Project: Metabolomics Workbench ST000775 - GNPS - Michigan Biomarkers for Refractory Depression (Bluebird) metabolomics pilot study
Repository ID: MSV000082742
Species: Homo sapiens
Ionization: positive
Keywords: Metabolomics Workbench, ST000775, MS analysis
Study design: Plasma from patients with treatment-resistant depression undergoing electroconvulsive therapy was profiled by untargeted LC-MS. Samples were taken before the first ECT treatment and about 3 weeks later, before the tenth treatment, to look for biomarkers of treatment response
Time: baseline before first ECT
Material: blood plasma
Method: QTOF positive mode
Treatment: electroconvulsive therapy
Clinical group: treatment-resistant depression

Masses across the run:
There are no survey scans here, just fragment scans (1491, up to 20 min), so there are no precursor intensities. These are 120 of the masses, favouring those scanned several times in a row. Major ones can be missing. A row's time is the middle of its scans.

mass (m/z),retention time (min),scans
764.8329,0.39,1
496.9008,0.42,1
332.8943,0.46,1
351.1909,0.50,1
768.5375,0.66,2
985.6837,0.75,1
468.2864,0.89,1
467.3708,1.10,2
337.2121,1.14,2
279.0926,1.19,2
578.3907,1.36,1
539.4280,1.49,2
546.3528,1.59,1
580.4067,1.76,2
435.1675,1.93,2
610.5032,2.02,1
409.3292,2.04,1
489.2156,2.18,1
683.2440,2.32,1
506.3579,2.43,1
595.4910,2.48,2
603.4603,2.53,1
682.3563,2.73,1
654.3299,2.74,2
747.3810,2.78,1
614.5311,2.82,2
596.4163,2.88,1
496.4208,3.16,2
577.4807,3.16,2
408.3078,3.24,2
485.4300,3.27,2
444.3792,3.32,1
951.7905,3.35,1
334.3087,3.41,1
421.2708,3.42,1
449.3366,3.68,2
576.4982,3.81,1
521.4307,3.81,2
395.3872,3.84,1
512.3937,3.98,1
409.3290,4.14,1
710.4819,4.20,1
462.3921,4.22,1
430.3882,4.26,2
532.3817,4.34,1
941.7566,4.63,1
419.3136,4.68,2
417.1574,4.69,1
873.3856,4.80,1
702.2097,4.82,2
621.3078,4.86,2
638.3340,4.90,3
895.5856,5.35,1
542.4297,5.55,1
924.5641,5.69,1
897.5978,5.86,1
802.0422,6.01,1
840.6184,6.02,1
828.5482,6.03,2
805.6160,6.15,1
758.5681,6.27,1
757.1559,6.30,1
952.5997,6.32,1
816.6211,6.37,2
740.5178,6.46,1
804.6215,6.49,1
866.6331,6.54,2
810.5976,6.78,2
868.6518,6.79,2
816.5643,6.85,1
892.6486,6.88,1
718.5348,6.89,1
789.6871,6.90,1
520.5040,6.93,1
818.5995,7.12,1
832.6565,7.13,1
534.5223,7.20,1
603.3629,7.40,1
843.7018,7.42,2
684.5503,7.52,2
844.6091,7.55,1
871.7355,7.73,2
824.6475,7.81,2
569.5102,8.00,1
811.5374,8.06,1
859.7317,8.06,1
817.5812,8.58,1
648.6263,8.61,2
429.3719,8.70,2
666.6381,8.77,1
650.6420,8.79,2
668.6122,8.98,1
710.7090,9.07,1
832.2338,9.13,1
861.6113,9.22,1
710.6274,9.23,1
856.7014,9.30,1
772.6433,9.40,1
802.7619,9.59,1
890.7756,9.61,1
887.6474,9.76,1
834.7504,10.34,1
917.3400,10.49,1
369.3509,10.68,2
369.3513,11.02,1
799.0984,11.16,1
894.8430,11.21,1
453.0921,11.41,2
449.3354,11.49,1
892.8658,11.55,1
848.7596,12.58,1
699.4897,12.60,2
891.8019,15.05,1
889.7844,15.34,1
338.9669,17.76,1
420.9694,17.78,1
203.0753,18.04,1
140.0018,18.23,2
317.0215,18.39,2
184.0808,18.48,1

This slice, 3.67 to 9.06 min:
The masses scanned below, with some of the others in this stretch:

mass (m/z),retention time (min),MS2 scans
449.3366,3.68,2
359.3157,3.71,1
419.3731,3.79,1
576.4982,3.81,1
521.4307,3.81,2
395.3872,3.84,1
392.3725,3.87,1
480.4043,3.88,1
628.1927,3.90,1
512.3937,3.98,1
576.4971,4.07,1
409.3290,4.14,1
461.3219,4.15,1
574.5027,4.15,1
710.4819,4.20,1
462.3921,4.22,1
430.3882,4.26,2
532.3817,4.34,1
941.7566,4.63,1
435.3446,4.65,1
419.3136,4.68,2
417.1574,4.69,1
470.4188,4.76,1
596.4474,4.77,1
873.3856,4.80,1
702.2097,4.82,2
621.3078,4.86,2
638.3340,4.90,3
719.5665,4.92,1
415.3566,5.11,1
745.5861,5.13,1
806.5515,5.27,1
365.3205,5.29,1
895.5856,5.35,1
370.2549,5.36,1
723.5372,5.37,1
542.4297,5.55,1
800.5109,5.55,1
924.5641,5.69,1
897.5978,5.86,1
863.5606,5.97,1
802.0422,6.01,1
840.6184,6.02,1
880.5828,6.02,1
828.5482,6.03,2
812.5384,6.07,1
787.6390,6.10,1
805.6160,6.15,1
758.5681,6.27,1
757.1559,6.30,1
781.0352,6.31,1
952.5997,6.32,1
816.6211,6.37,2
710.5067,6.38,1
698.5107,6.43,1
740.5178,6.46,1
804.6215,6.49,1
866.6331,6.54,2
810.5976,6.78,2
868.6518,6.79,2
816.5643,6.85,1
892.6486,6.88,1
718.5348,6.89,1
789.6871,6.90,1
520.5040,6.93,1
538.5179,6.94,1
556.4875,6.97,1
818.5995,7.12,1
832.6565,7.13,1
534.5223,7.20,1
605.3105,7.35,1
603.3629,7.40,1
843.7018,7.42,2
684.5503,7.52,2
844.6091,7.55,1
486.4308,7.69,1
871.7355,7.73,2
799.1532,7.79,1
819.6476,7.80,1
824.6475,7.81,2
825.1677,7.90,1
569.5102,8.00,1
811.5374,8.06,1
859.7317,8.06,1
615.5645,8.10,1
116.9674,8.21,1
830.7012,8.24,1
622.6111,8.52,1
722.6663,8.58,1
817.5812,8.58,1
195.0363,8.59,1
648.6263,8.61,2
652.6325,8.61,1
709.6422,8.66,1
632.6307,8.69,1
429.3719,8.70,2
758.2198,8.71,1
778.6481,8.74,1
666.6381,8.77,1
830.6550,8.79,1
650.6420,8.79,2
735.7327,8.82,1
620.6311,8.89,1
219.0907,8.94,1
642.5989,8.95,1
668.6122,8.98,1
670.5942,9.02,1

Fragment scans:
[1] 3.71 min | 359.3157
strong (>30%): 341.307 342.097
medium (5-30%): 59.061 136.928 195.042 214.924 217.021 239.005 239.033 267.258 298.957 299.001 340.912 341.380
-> Tentative composition C21H43O4+. A better scan would help confirm this.

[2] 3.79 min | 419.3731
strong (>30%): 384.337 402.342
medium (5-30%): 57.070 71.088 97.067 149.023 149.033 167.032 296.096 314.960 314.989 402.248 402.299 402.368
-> Tentative composition C24H51O5+. This ion alone may not settle the call.

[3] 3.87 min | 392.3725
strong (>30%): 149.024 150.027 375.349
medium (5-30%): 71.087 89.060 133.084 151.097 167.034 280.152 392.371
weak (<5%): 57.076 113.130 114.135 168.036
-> Ion C22H50NO4+, likely [M+NH4]+ of C22H46O4; structure open.
Possible structures for C22H46O4 [M+NH4]+ (probability): 2-[2-(2-hexadecoxyethoxy)ethoxy]ethanol, CCCCCCCCCCCCCCCCOCCOCCOCCO 0.48; other 0.52
Assigned peaks: 392.371 = precursor; 375.349 = C22H47O4+ (loss of NH3); 151.097 = C6H15O4+

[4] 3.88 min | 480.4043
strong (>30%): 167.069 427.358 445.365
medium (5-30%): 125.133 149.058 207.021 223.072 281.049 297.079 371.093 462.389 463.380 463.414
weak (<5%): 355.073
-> Mass differences fit NH3 to 463.380. Fragments with one fitting formula: 125.133 C9H17+. No confident formula. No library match.

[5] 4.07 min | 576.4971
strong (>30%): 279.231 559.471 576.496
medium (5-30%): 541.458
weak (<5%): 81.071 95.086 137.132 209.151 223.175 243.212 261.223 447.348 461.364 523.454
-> Ion C36H66NO4+, likely [M+NH4]+ of C36H62O4; structure open. Likely class: Fatty Acyls.
Assigned peaks: 576.496 = precursor; 559.471 = C36H63O4+ (loss of NH3); 523.454 = C36H59O2+ (loss of 2 H2O + NH3); 447.348 = C28H47O4+ (loss of C8H19N); 279.231 = C18H31O2+; 261.223 = C18H29O+

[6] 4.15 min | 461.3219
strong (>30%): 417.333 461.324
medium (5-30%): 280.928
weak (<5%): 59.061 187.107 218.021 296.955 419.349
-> Ion C26H46NaO5+, likely [M+Na]+ of C26H46O5; structure open. This ion alone may not settle the call.
Assigned peaks: 461.324 = precursor; 417.333 = C25H46NaO3+ (loss of CO2)

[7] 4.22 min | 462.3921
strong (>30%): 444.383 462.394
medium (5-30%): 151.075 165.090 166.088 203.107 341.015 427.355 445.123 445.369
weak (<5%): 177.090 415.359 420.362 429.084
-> Tentative composition C29H52NO3+.
Assigned peaks: 462.394 = precursor; 445.369 = C29H49O3+ (loss of NH3); 444.383 = C29H50NO2+ (loss of H2O); 427.355 = C29H47O2+ (loss of H2O + NH3); 203.107 = C13H15O2+; 166.088 = C9H12NO2+; 165.090 = C10H13O2+; 151.075 = C9H11O2+

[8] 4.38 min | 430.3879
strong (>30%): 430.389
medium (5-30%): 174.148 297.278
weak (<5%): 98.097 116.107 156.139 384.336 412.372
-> Ion C25H52NO4+, likely [M+H]+ of C25H51NO4; structure open. Likely class: Fatty Acyls.
Possible structures for C25H51NO4 [M+H]+ (probability): CCCCCCCCCCCCCCCC(=O)OC(C)CN(CC(C)O)CC(C)O (in silico) 0.17; other 0.83
Assigned peaks: 430.389 = precursor; 297.278 = C19H37O2+ (loss of C6H15NO2); 174.148 = C9H20NO2+; 156.139 = C9H18NO+; 116.107 = C6H14NO+; 98.097 = C6H12N+

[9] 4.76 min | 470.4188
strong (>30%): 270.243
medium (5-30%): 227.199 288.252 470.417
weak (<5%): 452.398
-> Ion C28H56NO4+, likely [M+H]+ of C28H55NO4; structure open. Likely class: Fatty Acyls.
Possible structures for C28H55NO4 [M+H]+ (probability): 2-[dodecanoyl(2-hydroxyethyl)amino]ethyl dodecanoate, CCCCCCCCCCCC(=O)OCCN(CCO)C(=O)CCCCCCCCCCC 0.43; 2-(2-dodecanoyloxyethylamino)ethyl dodecanoate, CCCCCCCCCCCC(=O)OCCNCCOC(=O)CCCCCCCCCCC 0.08; other 0.49
Assigned peaks: 470.417 = precursor; 288.252 = C16H34NO3+ (loss of C12H22O); 270.243 = C16H32NO2+

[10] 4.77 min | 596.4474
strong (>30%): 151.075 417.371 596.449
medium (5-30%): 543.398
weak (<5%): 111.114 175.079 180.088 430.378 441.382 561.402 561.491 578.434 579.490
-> Ion C34H62NO7+, likely [M+NH4]+ of C34H58O7; structure open. Likely class: Prenol lipids.
Possible structures for C34H58O7 [M+NH4]+ (probability): Cc1c(OC2OC(CO)C(O)C(O)C2O)cc2c(c1C)OC(C)(CCCC(C)CCCC(C)CCCC(C)C)CC2 (in silico) 0.08; Cc1c(C)c2c(c(C3OC(CO)C(O)C(O)C3O)c1O)CCC(C)(CCCC(C)CCCC(C)CCCC(C)C)O2 0.05; other 0.87
Assigned peaks: 596.449 = precursor; 417.371 = C28H49O2+ (loss of C6H13NO5); 151.075 = C9H11O2+

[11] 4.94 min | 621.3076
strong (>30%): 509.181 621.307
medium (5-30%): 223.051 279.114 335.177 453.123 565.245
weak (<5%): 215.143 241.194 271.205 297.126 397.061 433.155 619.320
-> Ion C33H51O7P2+, likely [M+H]+ of C33H50O7P2; structure open. Likely class: Benzene and substituted derivatives.
Assigned peaks: 621.307 = precursor; 565.245 = C29H43O7P2+ (loss of C4H8); 453.123 = C21H27O7P2+ (loss of C12H24); 433.155 = C19H31O7P2+ (loss of C14H20); 397.061 = C17H19O7P2+; 271.205 = C19H27O+; 215.143 = C15H19O+

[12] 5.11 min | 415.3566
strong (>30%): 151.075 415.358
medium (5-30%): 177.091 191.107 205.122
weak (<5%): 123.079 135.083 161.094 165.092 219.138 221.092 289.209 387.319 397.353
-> The ion is C28H47O2+.
Possible structures for C28H46O2 [M+H]+ (probability): CC(C)=CCCC(C)CCCC(C)CCCC1(C)CCc2cc(O)c(C)c(C)c2O1 0.12; CC(C)=CCCC(C)CCCC(C)CCCC1(C)CCc2c(C)c(O)cc(C)c2O1 0.07; other 0.81
Assigned peaks: 415.358 = precursor; 219.138 = C14H19O2+ (loss of C14H28); 205.122 = C13H17O2+; 191.107 = C12H15O2+; 177.091 = C11H13O2+; 165.092 = C10H13O2+; 151.075 = C9H11O2+

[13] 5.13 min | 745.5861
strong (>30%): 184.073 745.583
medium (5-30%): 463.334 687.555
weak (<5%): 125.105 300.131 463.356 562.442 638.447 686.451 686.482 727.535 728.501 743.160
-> A weak lead: SM 36:2;O3, C41H81N2O7P, [M+H]+. A better scan would help confirm this.
Assigned peaks: 745.583 = precursor; 463.356 = C25H52O5P+; 184.073 = C5H15NO4P+

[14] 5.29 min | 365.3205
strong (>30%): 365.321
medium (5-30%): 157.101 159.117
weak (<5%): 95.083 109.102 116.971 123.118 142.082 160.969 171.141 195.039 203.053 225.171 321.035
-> Fragments with one fitting formula: 159.117 C12H15+, 157.101 C12H13+, 123.118 C9H15+, 109.102 C8H13+. Ranked ion formulas (unconfirmed): C27H41+ 0.36. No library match.

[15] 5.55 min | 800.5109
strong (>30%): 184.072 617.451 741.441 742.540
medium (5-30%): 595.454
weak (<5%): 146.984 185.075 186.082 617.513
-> Tentative composition C44H76NNaO8P+.

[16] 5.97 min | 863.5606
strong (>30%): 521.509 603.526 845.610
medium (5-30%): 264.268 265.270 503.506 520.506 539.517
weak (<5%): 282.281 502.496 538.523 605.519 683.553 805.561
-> Tentative composition C45H84O13P+.

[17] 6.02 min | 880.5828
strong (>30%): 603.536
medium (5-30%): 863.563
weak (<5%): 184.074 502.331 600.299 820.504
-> Lipid: PI 36:2 (C45H83O13P, [M+NH4]+).
Assigned peaks: 863.563 = C45H84O13P+ (loss of NH3); 603.536 = C39H71O4+

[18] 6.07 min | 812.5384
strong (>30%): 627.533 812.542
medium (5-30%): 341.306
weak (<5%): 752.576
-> Tentative composition C44H79NO10P+. Likely class: Glycerophospholipids.
Assigned peaks: 812.542 = precursor; 627.533 = C41H71O4+ (loss of C3H8NO6P); 341.306 = C21H41O3+

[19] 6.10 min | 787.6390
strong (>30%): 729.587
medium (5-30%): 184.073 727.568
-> A weak lead: HexCer 38:2;O3, C44H83NO9, [M+NH4]+.
Assigned peaks: 729.587 = C42H81O9+ (loss of C2H6N2); 727.568 = C42H79O9+ (loss of C2H8N2)

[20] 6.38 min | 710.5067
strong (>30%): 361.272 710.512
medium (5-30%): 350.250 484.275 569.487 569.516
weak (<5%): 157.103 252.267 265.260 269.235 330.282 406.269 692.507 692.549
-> Tentative composition C40H73NO7P+.
Assigned peaks: 710.512 = precursor; 692.507 = C40H71NO6P+ (loss of H2O); 406.269 = C20H41NO5P+; 361.272 = C23H37O3+; 350.250 = C24H32NO+

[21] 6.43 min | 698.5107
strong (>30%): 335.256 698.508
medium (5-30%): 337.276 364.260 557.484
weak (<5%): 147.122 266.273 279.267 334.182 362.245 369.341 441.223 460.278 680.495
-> The ion is C39H73NO7P+. Likely class: Glycerophospholipids.
Assigned peaks: 698.508 = precursor; 364.260 = C18H39NO4P+; 362.245 = C18H37NO4P+; 334.182 = C22H24NO2+; 279.267 = C19H35O+

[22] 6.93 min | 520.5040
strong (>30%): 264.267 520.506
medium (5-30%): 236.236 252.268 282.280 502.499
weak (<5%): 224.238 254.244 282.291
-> The ion is C34H66NO2+.

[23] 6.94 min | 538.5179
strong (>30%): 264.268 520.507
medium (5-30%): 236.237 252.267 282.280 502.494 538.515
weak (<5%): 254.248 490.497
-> Cer 18:1;O2/16:0, C34H67NO3, [M+H]+; ceramide by its class-specific fragments.
Assigned peaks: 538.515 = precursor; 520.507 = C34H66NO2+ (loss of H2O); 282.280 = C18H36NO+; 264.268 = C18H34N+; 252.267 = C17H34N+; 236.237 = C16H30N+

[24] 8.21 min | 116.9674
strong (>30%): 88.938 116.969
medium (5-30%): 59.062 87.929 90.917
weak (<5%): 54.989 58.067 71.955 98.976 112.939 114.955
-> Reads as inorganic or metal-containing ion.

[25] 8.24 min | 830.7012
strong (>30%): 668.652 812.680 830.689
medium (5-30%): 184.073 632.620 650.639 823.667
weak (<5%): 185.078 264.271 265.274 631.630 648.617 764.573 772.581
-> Ion C48H96NO9+, likely [M+H]+ of C48H95NO9; structure open. Likely class: Sphingolipids.
Assigned peaks: 668.652 = C42H86NO4+ (loss of C6H10O5); 650.639 = C46H82O+•; 264.271 = C18H34N+

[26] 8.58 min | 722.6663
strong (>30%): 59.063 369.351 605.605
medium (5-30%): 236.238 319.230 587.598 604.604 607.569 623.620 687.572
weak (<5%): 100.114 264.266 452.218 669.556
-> Tentative composition C45H88NO5+.
Assigned peaks: 607.569 = C39H75O4+ (loss of C6H13NO); 605.605 = C44H77+; 604.604 = C40H78NO2+ (loss of C5H10O3); 369.351 = C27H45+; 236.238 = C16H30N+

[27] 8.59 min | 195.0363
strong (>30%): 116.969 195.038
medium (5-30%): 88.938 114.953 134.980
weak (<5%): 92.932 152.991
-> Reads as inorganic or metal-containing ion.

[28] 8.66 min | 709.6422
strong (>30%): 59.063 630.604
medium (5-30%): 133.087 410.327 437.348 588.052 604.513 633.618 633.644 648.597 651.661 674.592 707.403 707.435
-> Tentative composition C43H85N2O5+. This ion alone may not settle the call.

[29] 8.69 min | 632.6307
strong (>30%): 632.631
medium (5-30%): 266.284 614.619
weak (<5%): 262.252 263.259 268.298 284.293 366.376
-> The ion is C42H82NO2+. This ion alone may not settle the call.

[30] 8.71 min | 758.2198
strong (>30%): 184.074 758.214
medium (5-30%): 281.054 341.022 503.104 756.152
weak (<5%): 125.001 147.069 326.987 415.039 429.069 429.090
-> Reads as siloxane background ion. A better scan would help confirm this.

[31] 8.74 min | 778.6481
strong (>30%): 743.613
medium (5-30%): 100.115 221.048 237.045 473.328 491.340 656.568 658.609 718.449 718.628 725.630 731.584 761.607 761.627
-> Mass differences fit H2O + NH3 to 743.613, C2H4O2 to 718.628. No confident formula. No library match.

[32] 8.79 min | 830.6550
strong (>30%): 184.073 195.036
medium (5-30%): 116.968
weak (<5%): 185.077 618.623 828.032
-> phosphatidylcholine; PC 39:1; C47H92NO8P; [M+H]+.
Assigned peaks: 184.073 = C5H15NO4P+

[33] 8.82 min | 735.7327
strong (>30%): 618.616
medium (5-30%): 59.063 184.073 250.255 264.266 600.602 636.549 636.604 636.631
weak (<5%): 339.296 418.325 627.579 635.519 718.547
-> Ranked ion formulas (unconfirmed): C47H95N2O3+ 0.13. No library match.

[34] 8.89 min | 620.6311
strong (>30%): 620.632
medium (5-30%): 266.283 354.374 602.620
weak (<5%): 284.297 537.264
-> The ion is C41H82NO2+. Likely class: Sphingolipids.
Assigned peaks: 620.632 = precursor; 602.620 = C41H80NO+ (loss of H2O); 354.374 = C23H48NO+; 284.297 = C18H38NO+; 266.283 = C18H36N+

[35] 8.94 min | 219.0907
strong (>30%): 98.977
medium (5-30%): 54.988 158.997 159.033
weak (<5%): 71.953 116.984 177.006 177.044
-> Reads as metal adduct ion.

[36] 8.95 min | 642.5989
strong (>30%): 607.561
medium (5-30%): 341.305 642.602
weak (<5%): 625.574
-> DG 18:0_18:0, C39H76O5, [M+NH4]+; diacylglycerol by its class-specific fragments.
Assigned peaks: 642.602 = precursor; 341.305 = C21H41O3+

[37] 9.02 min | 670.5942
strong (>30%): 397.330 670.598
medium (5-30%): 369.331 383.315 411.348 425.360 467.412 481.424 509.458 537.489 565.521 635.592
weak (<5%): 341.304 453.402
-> Lipid: TG 37:0 (C40H76O6, [M+NH4]+). Sum composition; the individual chains are not resolved.
Assigned peaks: 670.598 = precursor; 565.521 = C36H69O4+ (loss of C4H11NO2); 537.489 = C34H65O4+ (loss of C6H15NO2); 509.458 = C32H61O4+ (loss of C8H19NO2); 481.424 = C30H57O4+ (loss of C10H23NO2); 467.412 = C29H55O4+; 411.348 = C25H47O4+; 397.330 = C24H45O4+; 383.315 = C23H43O4+; 341.304 = C21H41O3+

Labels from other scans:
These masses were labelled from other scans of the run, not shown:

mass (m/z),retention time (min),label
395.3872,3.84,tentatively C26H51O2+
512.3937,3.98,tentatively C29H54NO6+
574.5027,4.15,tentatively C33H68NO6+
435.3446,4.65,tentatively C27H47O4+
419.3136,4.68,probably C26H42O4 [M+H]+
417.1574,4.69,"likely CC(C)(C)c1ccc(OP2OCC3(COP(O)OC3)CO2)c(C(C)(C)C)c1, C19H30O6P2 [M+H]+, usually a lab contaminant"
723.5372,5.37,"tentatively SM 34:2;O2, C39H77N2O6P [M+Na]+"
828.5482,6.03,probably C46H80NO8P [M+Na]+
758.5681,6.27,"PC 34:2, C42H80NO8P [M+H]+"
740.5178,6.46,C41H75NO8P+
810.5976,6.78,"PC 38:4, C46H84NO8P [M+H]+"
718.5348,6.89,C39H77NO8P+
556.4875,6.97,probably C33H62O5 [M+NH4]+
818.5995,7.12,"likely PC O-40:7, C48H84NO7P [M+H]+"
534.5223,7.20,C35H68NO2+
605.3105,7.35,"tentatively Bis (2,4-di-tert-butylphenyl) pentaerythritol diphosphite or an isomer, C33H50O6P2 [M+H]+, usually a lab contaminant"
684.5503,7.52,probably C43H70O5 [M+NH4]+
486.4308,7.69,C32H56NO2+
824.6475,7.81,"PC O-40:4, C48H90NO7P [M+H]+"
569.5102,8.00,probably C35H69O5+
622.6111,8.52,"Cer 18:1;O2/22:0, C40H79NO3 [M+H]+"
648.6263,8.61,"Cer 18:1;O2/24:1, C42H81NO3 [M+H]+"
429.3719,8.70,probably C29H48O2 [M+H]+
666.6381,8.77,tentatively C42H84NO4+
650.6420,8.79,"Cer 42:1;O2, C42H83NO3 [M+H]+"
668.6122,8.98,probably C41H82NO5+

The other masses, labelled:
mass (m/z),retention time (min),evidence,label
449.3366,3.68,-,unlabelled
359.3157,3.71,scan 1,tentatively C21H43O4+
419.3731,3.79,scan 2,tentatively C24H51O5+
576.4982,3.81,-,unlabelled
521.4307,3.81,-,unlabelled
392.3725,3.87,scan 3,probably C22H46O4 [M+NH4]+
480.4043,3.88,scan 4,unlabelled
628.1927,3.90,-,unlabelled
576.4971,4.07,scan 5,probably C36H62O4 [M+NH4]+
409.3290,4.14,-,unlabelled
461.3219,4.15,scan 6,probably C26H46O5 [M+Na]+
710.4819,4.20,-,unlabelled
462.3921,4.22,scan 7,tentatively C29H52NO3+
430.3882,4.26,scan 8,probably C25H51NO4 [M+H]+
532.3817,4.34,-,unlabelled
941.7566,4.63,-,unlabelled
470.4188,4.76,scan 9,probably C28H55NO4 [M+H]+
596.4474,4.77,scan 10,probably C34H58O7 [M+NH4]+
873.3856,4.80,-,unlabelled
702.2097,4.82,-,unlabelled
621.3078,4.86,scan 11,probably C33H50O7P2 [M+H]+
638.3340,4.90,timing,probably [M+NH4]+ of the molecule that gives 621.3078 (C33H50O7P2)
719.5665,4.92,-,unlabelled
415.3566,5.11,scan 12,C28H47O2+
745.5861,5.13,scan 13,"tentatively SM 36:2;O3, C41H81N2O7P [M+H]+"
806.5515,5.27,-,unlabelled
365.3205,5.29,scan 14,unlabelled
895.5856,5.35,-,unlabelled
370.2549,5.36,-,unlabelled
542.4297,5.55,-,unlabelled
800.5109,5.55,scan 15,tentatively C44H76NNaO8P+
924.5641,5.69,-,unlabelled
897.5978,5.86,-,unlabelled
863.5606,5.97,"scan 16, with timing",probably [M+H]+ of the molecule that gives 880.5828 (PI 36:2)
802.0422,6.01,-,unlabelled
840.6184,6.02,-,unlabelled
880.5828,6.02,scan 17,"PI 36:2, C45H83O13P [M+NH4]+"
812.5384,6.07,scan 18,tentatively C44H79NO10P+
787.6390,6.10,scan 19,"tentatively HexCer 38:2;O3, C44H83NO9 [M+NH4]+"
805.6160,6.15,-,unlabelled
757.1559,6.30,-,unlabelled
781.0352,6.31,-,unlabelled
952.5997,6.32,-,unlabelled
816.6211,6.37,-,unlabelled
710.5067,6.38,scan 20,tentatively C40H73NO7P+
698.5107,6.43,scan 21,C39H73NO7P+
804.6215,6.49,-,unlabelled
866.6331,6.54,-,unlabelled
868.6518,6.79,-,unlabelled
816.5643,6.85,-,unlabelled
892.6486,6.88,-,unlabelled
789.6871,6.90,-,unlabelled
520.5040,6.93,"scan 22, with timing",probably [M+H-H2O]+ of the molecule that gives 538.5179 (Cer 18:1;O2/16:0)
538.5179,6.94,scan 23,"Cer 18:1;O2/16:0, C34H67NO3 [M+H]+"
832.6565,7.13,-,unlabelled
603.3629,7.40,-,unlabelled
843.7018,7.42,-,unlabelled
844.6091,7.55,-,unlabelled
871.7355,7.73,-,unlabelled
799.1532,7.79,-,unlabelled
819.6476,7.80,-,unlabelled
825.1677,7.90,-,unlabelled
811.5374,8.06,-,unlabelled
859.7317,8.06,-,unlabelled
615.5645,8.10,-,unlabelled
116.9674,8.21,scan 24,probably an inorganic or metal-containing ion
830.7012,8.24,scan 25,probably C48H95NO9 [M+H]+
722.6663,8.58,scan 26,tentatively C45H88NO5+
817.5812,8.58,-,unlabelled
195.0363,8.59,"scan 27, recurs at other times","probably an inorganic or metal-containing ion (perhaps background, or a peak's tail)"
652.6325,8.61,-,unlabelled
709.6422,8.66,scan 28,tentatively C43H85N2O5+
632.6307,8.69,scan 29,probably C42H82NO2+
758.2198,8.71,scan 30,probably a siloxane background ion
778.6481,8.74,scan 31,unlabelled
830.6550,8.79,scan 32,"PC 39:1, C47H92NO8P [M+H]+"
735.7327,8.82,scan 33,unlabelled
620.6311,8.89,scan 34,C41H82NO2+
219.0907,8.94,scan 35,probably a metal adduct ion
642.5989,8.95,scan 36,"DG 18:0_18:0, C39H76O5 [M+NH4]+"
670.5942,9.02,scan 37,"TG 37:0, C40H76O6 [M+NH4]+"

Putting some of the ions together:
- At 4.86 min, 2 masses probably come from one molecule, C33H50O7P2: 621.3078 [M+H]+ and 638.3340 [M+NH4]+.
- At 6.02 min, 2 masses probably come from one molecule, PI 36:2 (C45H83O13P): 880.5828 [M+NH4]+ and 863.5606 [M+H]+.
- At 6.94 min, 2 masses probably come from one molecule, Cer 18:1;O2/16:0 (C34H67NO3): 538.5179 [M+H]+ and 520.5040 [M+H-H2O]+.